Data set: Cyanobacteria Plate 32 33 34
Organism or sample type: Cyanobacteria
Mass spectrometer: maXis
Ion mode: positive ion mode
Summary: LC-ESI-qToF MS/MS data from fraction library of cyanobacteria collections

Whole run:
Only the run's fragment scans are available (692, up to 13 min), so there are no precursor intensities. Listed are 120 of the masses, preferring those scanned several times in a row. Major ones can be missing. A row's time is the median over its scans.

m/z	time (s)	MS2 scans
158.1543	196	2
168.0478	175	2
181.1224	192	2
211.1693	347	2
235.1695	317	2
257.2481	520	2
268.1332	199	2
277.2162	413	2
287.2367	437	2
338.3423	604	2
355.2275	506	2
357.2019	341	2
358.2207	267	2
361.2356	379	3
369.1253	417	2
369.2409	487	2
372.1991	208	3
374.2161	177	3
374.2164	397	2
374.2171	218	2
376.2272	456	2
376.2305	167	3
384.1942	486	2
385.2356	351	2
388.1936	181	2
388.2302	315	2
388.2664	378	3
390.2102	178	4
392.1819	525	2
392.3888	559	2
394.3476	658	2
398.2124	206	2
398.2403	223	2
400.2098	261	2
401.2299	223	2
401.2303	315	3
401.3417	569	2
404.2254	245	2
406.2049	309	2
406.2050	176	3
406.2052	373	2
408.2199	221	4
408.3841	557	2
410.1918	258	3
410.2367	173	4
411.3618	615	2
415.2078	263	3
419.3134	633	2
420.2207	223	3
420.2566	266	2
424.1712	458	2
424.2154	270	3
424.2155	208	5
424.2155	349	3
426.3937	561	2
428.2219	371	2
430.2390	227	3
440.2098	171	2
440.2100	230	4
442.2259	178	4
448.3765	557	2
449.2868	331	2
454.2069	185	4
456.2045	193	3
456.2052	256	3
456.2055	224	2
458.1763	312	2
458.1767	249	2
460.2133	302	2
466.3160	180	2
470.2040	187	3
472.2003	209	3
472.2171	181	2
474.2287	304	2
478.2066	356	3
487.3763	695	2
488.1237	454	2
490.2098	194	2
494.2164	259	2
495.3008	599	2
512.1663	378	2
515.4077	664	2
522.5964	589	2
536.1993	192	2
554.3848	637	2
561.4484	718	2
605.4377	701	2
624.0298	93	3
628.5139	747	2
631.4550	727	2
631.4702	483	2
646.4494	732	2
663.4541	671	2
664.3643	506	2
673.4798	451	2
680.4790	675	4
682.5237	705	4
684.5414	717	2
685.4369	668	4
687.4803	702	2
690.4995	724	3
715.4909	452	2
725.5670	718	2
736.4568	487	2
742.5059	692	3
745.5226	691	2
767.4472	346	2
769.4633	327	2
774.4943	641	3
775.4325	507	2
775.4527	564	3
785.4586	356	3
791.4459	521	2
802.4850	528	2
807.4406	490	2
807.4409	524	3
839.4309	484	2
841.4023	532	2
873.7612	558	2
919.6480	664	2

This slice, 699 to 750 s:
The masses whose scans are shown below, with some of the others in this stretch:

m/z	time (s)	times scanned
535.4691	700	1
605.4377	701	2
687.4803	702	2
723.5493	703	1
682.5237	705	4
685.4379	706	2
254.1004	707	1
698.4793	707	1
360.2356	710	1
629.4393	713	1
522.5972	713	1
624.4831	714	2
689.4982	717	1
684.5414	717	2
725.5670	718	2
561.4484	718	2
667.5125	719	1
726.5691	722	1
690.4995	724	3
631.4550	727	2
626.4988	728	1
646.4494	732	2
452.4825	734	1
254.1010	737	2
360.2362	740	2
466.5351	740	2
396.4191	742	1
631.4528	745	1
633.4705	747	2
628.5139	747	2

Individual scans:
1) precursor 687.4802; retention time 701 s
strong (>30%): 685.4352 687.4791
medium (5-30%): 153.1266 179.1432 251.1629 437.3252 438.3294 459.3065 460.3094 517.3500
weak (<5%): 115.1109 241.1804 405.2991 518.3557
Tentative composition C39H68NaO8+. Estimated probability 0.51.
Assigned peaks:
- 687.4791 = C39H68NaO8+ (precursor)
- 459.3065 = C26H44NaO5+
- 241.1804 = C14H25O3+
- 179.1432 = C12H19O+
- 153.1266 = C10H17O+

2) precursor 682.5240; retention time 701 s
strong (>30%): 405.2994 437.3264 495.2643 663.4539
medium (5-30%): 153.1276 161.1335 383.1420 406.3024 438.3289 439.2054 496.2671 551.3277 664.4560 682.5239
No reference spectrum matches. No formula scored well. Small ions: 161.1335 C12H17+.

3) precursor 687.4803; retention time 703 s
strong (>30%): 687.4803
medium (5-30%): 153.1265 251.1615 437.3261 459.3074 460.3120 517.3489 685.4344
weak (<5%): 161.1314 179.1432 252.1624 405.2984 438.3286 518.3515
Tentative composition C39H68NaO8+. Estimated probability 0.51.
Assigned peaks:
- 687.4803 = C39H68NaO8+ (precursor)
- 251.1615 = C13H24NaO3+
- 179.1432 = C12H19O+
- 161.1314 = C12H17+
- 153.1265 = C10H17O+

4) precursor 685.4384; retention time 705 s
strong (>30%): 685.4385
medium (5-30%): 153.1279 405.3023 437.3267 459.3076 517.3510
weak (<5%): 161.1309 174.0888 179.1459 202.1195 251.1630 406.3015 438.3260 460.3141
Tentative composition C42H63NaO4P+. This ion alone may not settle the call.

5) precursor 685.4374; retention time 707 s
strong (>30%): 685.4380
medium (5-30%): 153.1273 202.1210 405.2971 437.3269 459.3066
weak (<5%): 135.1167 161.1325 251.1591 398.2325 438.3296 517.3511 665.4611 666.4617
Tentative composition C42H63NaO4P+. This ion alone may not settle the call.

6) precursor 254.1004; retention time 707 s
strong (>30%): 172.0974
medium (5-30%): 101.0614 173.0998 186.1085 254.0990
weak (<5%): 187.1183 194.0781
Ion C10H17NNaO5+, likely [M+Na]+ of C10H17NO5; structure open. Estimated probability 0.91. Likely class: Carboxylic acids and derivatives.
Chance of each structure for C10H17NO5 [M+Na]+:
- 2-[acetyl(2-acetyloxyethyl)amino]ethyl acetate, CC(=O)OCCN(CCOC(C)=O)C(C)=O: 42%
- (2-acetamido-3-acetyloxybutyl) acetate, CC(=O)NC(COC(C)=O)C(C)OC(C)=O: 4%
- CC(=O)OCC(COC(C)=O)N(C)C(C)=O (in silico): 3%
- none of these: 51%
Assigned peaks:
- 254.0990 = C10H17NNaO5+ (precursor)
- 194.0781 = C8H13NNaO3+
- 172.0974 = C8H14NO3+

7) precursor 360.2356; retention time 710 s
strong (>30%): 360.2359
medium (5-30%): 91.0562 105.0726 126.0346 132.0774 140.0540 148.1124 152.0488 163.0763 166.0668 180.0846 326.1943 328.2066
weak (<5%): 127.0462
Tentative composition C22H34NOS+. A better scan would help confirm this.

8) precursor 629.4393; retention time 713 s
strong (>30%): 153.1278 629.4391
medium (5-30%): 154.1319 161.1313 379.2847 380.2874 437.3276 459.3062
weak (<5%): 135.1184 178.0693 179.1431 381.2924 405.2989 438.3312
Ion C36H62NaO7+, likely [M+Na]+ of C36H62O7; structure open. This ion alone may not settle the call. Estimated probability 0.89.
Assigned peaks:
- 629.4391 = C36H62NaO7+ (precursor)
- 459.3062 = C26H44NaO5+
- 437.3276 = C26H45O5+
- 379.2847 = C23H39O4+
- 179.1431 = C12H19O+
- 161.1313 = C12H17+
- 153.1278 = C10H17O+

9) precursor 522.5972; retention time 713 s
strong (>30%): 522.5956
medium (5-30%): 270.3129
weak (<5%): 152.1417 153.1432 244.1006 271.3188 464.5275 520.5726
Ion formula C36H76N+; adduct and structure open. A better scan would help confirm this.

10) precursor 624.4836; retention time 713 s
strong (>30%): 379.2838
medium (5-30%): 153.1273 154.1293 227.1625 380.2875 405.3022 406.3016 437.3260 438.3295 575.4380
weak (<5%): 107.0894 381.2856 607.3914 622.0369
Elutes with scan 8, and together they fit one molecule, C36H62O7, as [M+Na]+ there and [M+NH4]+ here. That would make the ion C36H66NO7+.
Assigned peaks:
- 437.3260 = C26H45O5+
- 405.3022 = C25H41O4+
- 379.2838 = C23H39O4+
- 227.1625 = C13H23O3+
- 153.1273 = C10H17O+

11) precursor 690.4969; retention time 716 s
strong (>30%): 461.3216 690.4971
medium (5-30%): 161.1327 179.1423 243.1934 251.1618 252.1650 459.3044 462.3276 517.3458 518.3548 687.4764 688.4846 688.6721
Tentative composition C39H70NaO8+. What was isolated is the M+1 isotope of that ion.

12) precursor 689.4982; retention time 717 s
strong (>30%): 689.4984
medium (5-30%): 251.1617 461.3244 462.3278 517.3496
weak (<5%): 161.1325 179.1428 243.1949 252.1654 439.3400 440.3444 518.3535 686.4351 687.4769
Ion C39H70NaO8+, likely [M+Na]+ of C39H70O8; structure open. Estimated probability 0.86.
Assigned peaks:
- 689.4984 = C39H70NaO8+ (precursor)
- 517.3496 = C29H50NaO6+
- 251.1617 = C13H24NaO3+
- 243.1949 = C14H27O3+
- 179.1428 = C12H19O+
- 161.1325 = C12H17+

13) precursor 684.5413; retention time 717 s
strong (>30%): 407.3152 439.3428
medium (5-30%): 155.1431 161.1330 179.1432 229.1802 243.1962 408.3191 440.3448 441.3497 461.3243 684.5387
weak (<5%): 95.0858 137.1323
Appears at about the same time as scan 12, and together they fit one molecule, C39H70O8, as [M+Na]+ there and [M+NH4]+ here. The ion is then C39H74NO8+.
Assigned peaks:
- 684.5387 = C39H74NO8+ (precursor)
- 439.3428 = C26H47O5+
- 407.3152 = C25H43O4+
- 243.1962 = C14H27O3+
- 229.1802 = C13H25O3+
- 179.1432 = C12H19O+
- 161.1330 = C12H17+
- 155.1431 = C10H19O+
- 137.1323 = C10H17+
- 95.0858 = C7H11+

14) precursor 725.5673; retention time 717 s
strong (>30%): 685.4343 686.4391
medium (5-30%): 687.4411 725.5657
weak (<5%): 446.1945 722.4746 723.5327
Ion formula C41H77N2O8+; adduct and structure open. This ion alone may not settle the call. Some main peaks are unassigned, so the spectrum may be mixed.

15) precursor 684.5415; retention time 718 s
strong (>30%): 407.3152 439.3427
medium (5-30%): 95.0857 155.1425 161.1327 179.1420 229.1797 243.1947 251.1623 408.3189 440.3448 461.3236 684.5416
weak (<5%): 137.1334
Comes out with scan 12, and together they fit one molecule, C39H70O8, as [M+Na]+ there and [M+NH4]+ here. So this ion is probably C39H74NO8+.
Assigned peaks:
- 684.5416 = C39H74NO8+ (precursor)
- 439.3427 = C26H47O5+
- 407.3152 = C25H43O4+
- 251.1623 = C15H23O3+
- 243.1947 = C14H27O3+
- 229.1797 = C13H25O3+
- 179.1420 = C12H19O+
- 161.1327 = C12H17+
- 155.1425 = C10H19O+
- 137.1334 = C10H17+
- 95.0857 = C7H11+

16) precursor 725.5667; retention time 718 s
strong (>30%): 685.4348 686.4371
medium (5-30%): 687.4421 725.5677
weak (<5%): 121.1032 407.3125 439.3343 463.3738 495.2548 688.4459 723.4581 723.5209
Ion formula C41H77N2O8+; adduct and structure open. This ion alone may not settle the call. Some main peaks are unassigned, so the spectrum may be mixed.

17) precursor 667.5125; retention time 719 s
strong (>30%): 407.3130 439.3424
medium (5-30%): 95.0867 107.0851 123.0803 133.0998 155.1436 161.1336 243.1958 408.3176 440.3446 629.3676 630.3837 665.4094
Appears at about the same time as scan 12, and the two masses fit one molecule, C39H70O8, as [M+Na]+ there and [M+H]+ here. The ion is then C39H71O8+.
Assigned peaks:
- 439.3424 = C26H47O5+
- 407.3130 = C25H43O4+
- 243.1958 = C14H27O3+
- 155.1436 = C10H19O+
- 123.0803 = C8H11O+
- 107.0851 = C8H11+

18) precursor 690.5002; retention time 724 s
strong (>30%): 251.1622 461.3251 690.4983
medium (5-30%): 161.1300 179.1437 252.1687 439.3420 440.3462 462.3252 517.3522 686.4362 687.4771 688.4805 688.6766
Tentative composition C39H70NaO8+. What was isolated is the M+1 isotope of that ion. Estimated probability 0.61.

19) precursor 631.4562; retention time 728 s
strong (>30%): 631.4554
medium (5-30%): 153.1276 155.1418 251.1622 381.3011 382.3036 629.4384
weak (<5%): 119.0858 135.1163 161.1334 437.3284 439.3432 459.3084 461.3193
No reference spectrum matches. No formula scored well. Small ions: 161.1334 C12H17+, 153.1276 C10H17O+, 135.1163 C10H15+, 119.0858 C9H11+.

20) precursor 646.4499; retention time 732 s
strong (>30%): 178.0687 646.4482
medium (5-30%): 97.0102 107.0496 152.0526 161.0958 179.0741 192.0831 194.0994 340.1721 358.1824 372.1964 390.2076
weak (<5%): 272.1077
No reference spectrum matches. No formula scored well. Small ions: 107.0496 C7H7O+.

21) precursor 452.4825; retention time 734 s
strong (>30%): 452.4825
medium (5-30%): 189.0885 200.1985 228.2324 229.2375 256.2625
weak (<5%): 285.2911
Tentative composition C30H62NO+. A better scan would help confirm this.

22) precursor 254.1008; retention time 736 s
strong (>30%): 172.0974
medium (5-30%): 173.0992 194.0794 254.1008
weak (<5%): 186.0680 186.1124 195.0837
Ion C10H17NNaO5+, likely [M+Na]+ of C10H17NO5; structure open. Estimated probability 0.91.
Chance of each structure for C10H17NO5 [M+Na]+:
- 2-[acetyl(2-acetyloxyethyl)amino]ethyl acetate, CC(=O)OCCN(CCOC(C)=O)C(C)=O: 42%
- (2-acetamido-3-acetyloxybutyl) acetate, CC(=O)NC(COC(C)=O)C(C)OC(C)=O: 4%
- CC(=O)OCC(COC(C)=O)N(C)C(C)=O (in silico): 3%
- none of these: 51%
Assigned peaks:
- 254.1008 = C10H17NNaO5+ (precursor)
- 194.0794 = C8H13NNaO3+
- 186.1124 = C9H16NO3+
- 172.0974 = C8H14NO3+

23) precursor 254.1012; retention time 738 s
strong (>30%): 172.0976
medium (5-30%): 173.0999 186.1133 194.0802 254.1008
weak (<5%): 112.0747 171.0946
Ion C10H17NNaO5+, likely [M+Na]+ of C10H17NO5; structure open. Estimated probability 0.91.
Chance of each structure for C10H17NO5 [M+Na]+:
- 2-[acetyl(2-acetyloxyethyl)amino]ethyl acetate, CC(=O)OCCN(CCOC(C)=O)C(C)=O: 42%
- (2-acetamido-3-acetyloxybutyl) acetate, CC(=O)NC(COC(C)=O)C(C)OC(C)=O: 4%
- CC(=O)OCC(COC(C)=O)N(C)C(C)=O (in silico): 3%
- none of these: 51%
Assigned peaks:
- 254.1008 = C10H17NNaO5+ (precursor)
- 194.0802 = C10H12NO3+
- 186.1133 = C9H16NO3+
- 172.0976 = C8H14NO3+
- 112.0747 = C6H10NO+

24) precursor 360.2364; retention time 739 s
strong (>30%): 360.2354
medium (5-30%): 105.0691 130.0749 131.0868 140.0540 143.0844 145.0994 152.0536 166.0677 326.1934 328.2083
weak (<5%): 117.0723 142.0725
Tentative composition C22H34NOS+. Estimated probability 0.65.
Chance of each structure for C22H33NOS [M+H]+:
- Curacin D, C=CCC(CCC=CC=CCCC=CC1CSC(C2CC2C)=N1)OC: 22%
- C=CCC(CCC(C)=CC=CCCC=CC1CSC(C2CC2)=N1)OC: 5%
- none of these: 73%
Assigned peaks:
- 360.2354 = C22H34NOS+ (precursor)
- 328.2083 = C21H30NS+
- 326.1934 = C21H28NS+
- 166.0677 = C9H12NS+
- 152.0536 = C8H10NS+
- 143.0844 = C11H11+
- 117.0723 = C6H13S+
- 105.0691 = C8H9+

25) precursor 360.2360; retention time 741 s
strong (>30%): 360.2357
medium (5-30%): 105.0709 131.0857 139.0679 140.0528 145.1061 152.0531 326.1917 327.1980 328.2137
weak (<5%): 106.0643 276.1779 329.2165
Ion C22H34NOS+, likely [M+H]+ of C22H33NOS; structure open. Estimated probability 0.81.
Chance of each structure for C22H33NOS [M+H]+:
- Curacin D, C=CCC(CCC=CC=CCCC=CC1CSC(C2CC2C)=N1)OC: 44%
- C=CCC(CCC(C)=CC=CCCC=CC1CSC(C2CC2)=N1)OC: 22%
- none of these: 34%
Assigned peaks:
- 360.2357 = C22H34NOS+ (precursor)
- 326.1917 = C21H28NS+
- 276.1779 = C17H26NS+
- 152.0531 = C8H10NS+
- 140.0528 = C7H10NS+
- 131.0857 = C10H11+
- 106.0643 = C7H8N+
- 105.0709 = C8H9+

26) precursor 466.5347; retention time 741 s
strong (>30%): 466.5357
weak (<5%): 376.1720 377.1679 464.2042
Tentative composition C32H68N+.

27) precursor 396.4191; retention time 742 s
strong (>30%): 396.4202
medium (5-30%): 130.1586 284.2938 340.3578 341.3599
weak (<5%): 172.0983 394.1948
Ion C26H54NO+, likely [M+H]+ of C26H53NO; structure open. Estimated probability 0.95.
Chance of each structure for C26H53NO [M+H]+:
- N,N-dibutyloctadecanamide, CCCCCCCCCCCCCCCCCC(=O)N(CCCC)CCCC: 24%
- N,N-bis(2-methylpropyl)octadecanamide, CCCCCCCCCCCCCCCCCC(=O)N(CC(C)C)CC(C)C: 21%
- N,N-di(butan-2-yl)octadecanamide, CCCCCCCCCCCCCCCCCC(=O)N(C(C)CC)C(C)CC: 4%
- none of these: 51%
Assigned peaks:
- 396.4202 = C26H54NO+ (precursor)
- 340.3578 = C22H46NO+
- 284.2938 = C18H38NO+
- 130.1586 = C8H20N+

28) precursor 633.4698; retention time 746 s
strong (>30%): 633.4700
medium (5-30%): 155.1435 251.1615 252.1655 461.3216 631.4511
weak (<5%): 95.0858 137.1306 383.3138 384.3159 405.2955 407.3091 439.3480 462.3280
Tentative composition C36H66NaO7+.
Assigned peaks:
- 633.4700 = C36H66NaO7+ (precursor)
- 461.3216 = C26H46NaO5+
- 405.2955 = C23H42NaO4+
- 251.1615 = C13H24NaO3+
- 155.1435 = C10H19O+
- 95.0858 = C7H11+

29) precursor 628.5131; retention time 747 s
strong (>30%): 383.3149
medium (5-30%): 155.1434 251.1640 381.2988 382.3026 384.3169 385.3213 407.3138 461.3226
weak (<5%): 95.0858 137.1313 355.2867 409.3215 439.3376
Tentative composition C36H70NO7+.
Assigned peaks:
- 383.3149 = C23H43O4+
- 381.2988 = C23H41O4+
- 251.1640 = C15H23O3+
- 155.1434 = C10H19O+

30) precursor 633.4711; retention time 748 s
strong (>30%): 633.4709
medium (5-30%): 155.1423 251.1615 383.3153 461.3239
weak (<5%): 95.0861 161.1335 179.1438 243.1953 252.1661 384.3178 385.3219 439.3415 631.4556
Tentative composition C36H66NaO7+.
Assigned peaks:
- 633.4709 = C36H66NaO7+ (precursor)
- 461.3239 = C26H46NaO5+
- 251.1615 = C13H24NaO3+
- 243.1953 = C14H27O3+
- 179.1438 = C12H19O+
- 161.1335 = C12H17+
- 155.1423 = C10H19O+
- 95.0861 = C7H11+

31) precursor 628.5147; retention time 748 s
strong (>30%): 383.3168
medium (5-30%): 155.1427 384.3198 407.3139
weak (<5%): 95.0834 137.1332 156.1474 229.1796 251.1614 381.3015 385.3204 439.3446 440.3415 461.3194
Tentative composition C36H70NO7+.
Assigned peaks:
- 383.3168 = C23H43O4+
- 155.1427 = C10H19O+

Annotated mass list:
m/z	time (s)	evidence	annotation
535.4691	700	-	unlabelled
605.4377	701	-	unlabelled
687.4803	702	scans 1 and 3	tentatively C39H68NaO8+
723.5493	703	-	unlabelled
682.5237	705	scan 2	unlabelled
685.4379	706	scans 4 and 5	tentatively C42H63NaO4P+
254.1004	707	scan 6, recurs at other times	probably C10H17NO5 [M+Na]+ (perhaps background, or a peak's tail)
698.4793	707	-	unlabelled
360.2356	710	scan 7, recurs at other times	tentatively C22H34NOS+ (perhaps background, or a peak's tail)
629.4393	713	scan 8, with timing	probably [M+Na]+ of the molecule that gives 624.4831 (C36H62O7)
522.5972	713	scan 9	probably C36H76N+
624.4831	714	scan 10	probably C36H62O7 [M+NH4]+
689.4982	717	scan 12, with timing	probably [M+Na]+ of the molecule that gives 684.5414 (C39H70O8)
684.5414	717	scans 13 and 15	probably C39H70O8 [M+NH4]+
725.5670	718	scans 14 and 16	probably C41H77N2O8+ (the spectrum may be mixed)
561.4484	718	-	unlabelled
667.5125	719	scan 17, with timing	probably [M+H]+ of the molecule that gives 684.5414 (C39H70O8)
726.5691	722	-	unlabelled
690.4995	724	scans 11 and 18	perhaps an isotope peak of C39H70NaO8+
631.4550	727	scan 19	unlabelled
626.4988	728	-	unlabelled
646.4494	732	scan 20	unlabelled
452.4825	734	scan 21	tentatively C30H62NO+
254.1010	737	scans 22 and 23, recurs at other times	probably C10H17NO5 [M+Na]+ (perhaps background, or a peak's tail)
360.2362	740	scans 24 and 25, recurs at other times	probably C22H33NOS [M+H]+ (perhaps background, or a peak's tail)
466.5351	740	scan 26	tentatively C32H68N+
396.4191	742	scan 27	probably C26H53NO [M+H]+
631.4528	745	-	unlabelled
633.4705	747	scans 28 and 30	tentatively C36H66NaO7+
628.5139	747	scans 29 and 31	tentatively C36H70NO7+

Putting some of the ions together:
- At 714 s, 2 masses probably come from one molecule, C36H62O7: 624.4831 [M+NH4]+ and 629.4393 [M+Na]+.
- At 717 s, 3 masses probably come from one molecule, C39H70O8: 684.5414 [M+NH4]+, 667.5125 [M+H]+ and 689.4982 [M+Na]+.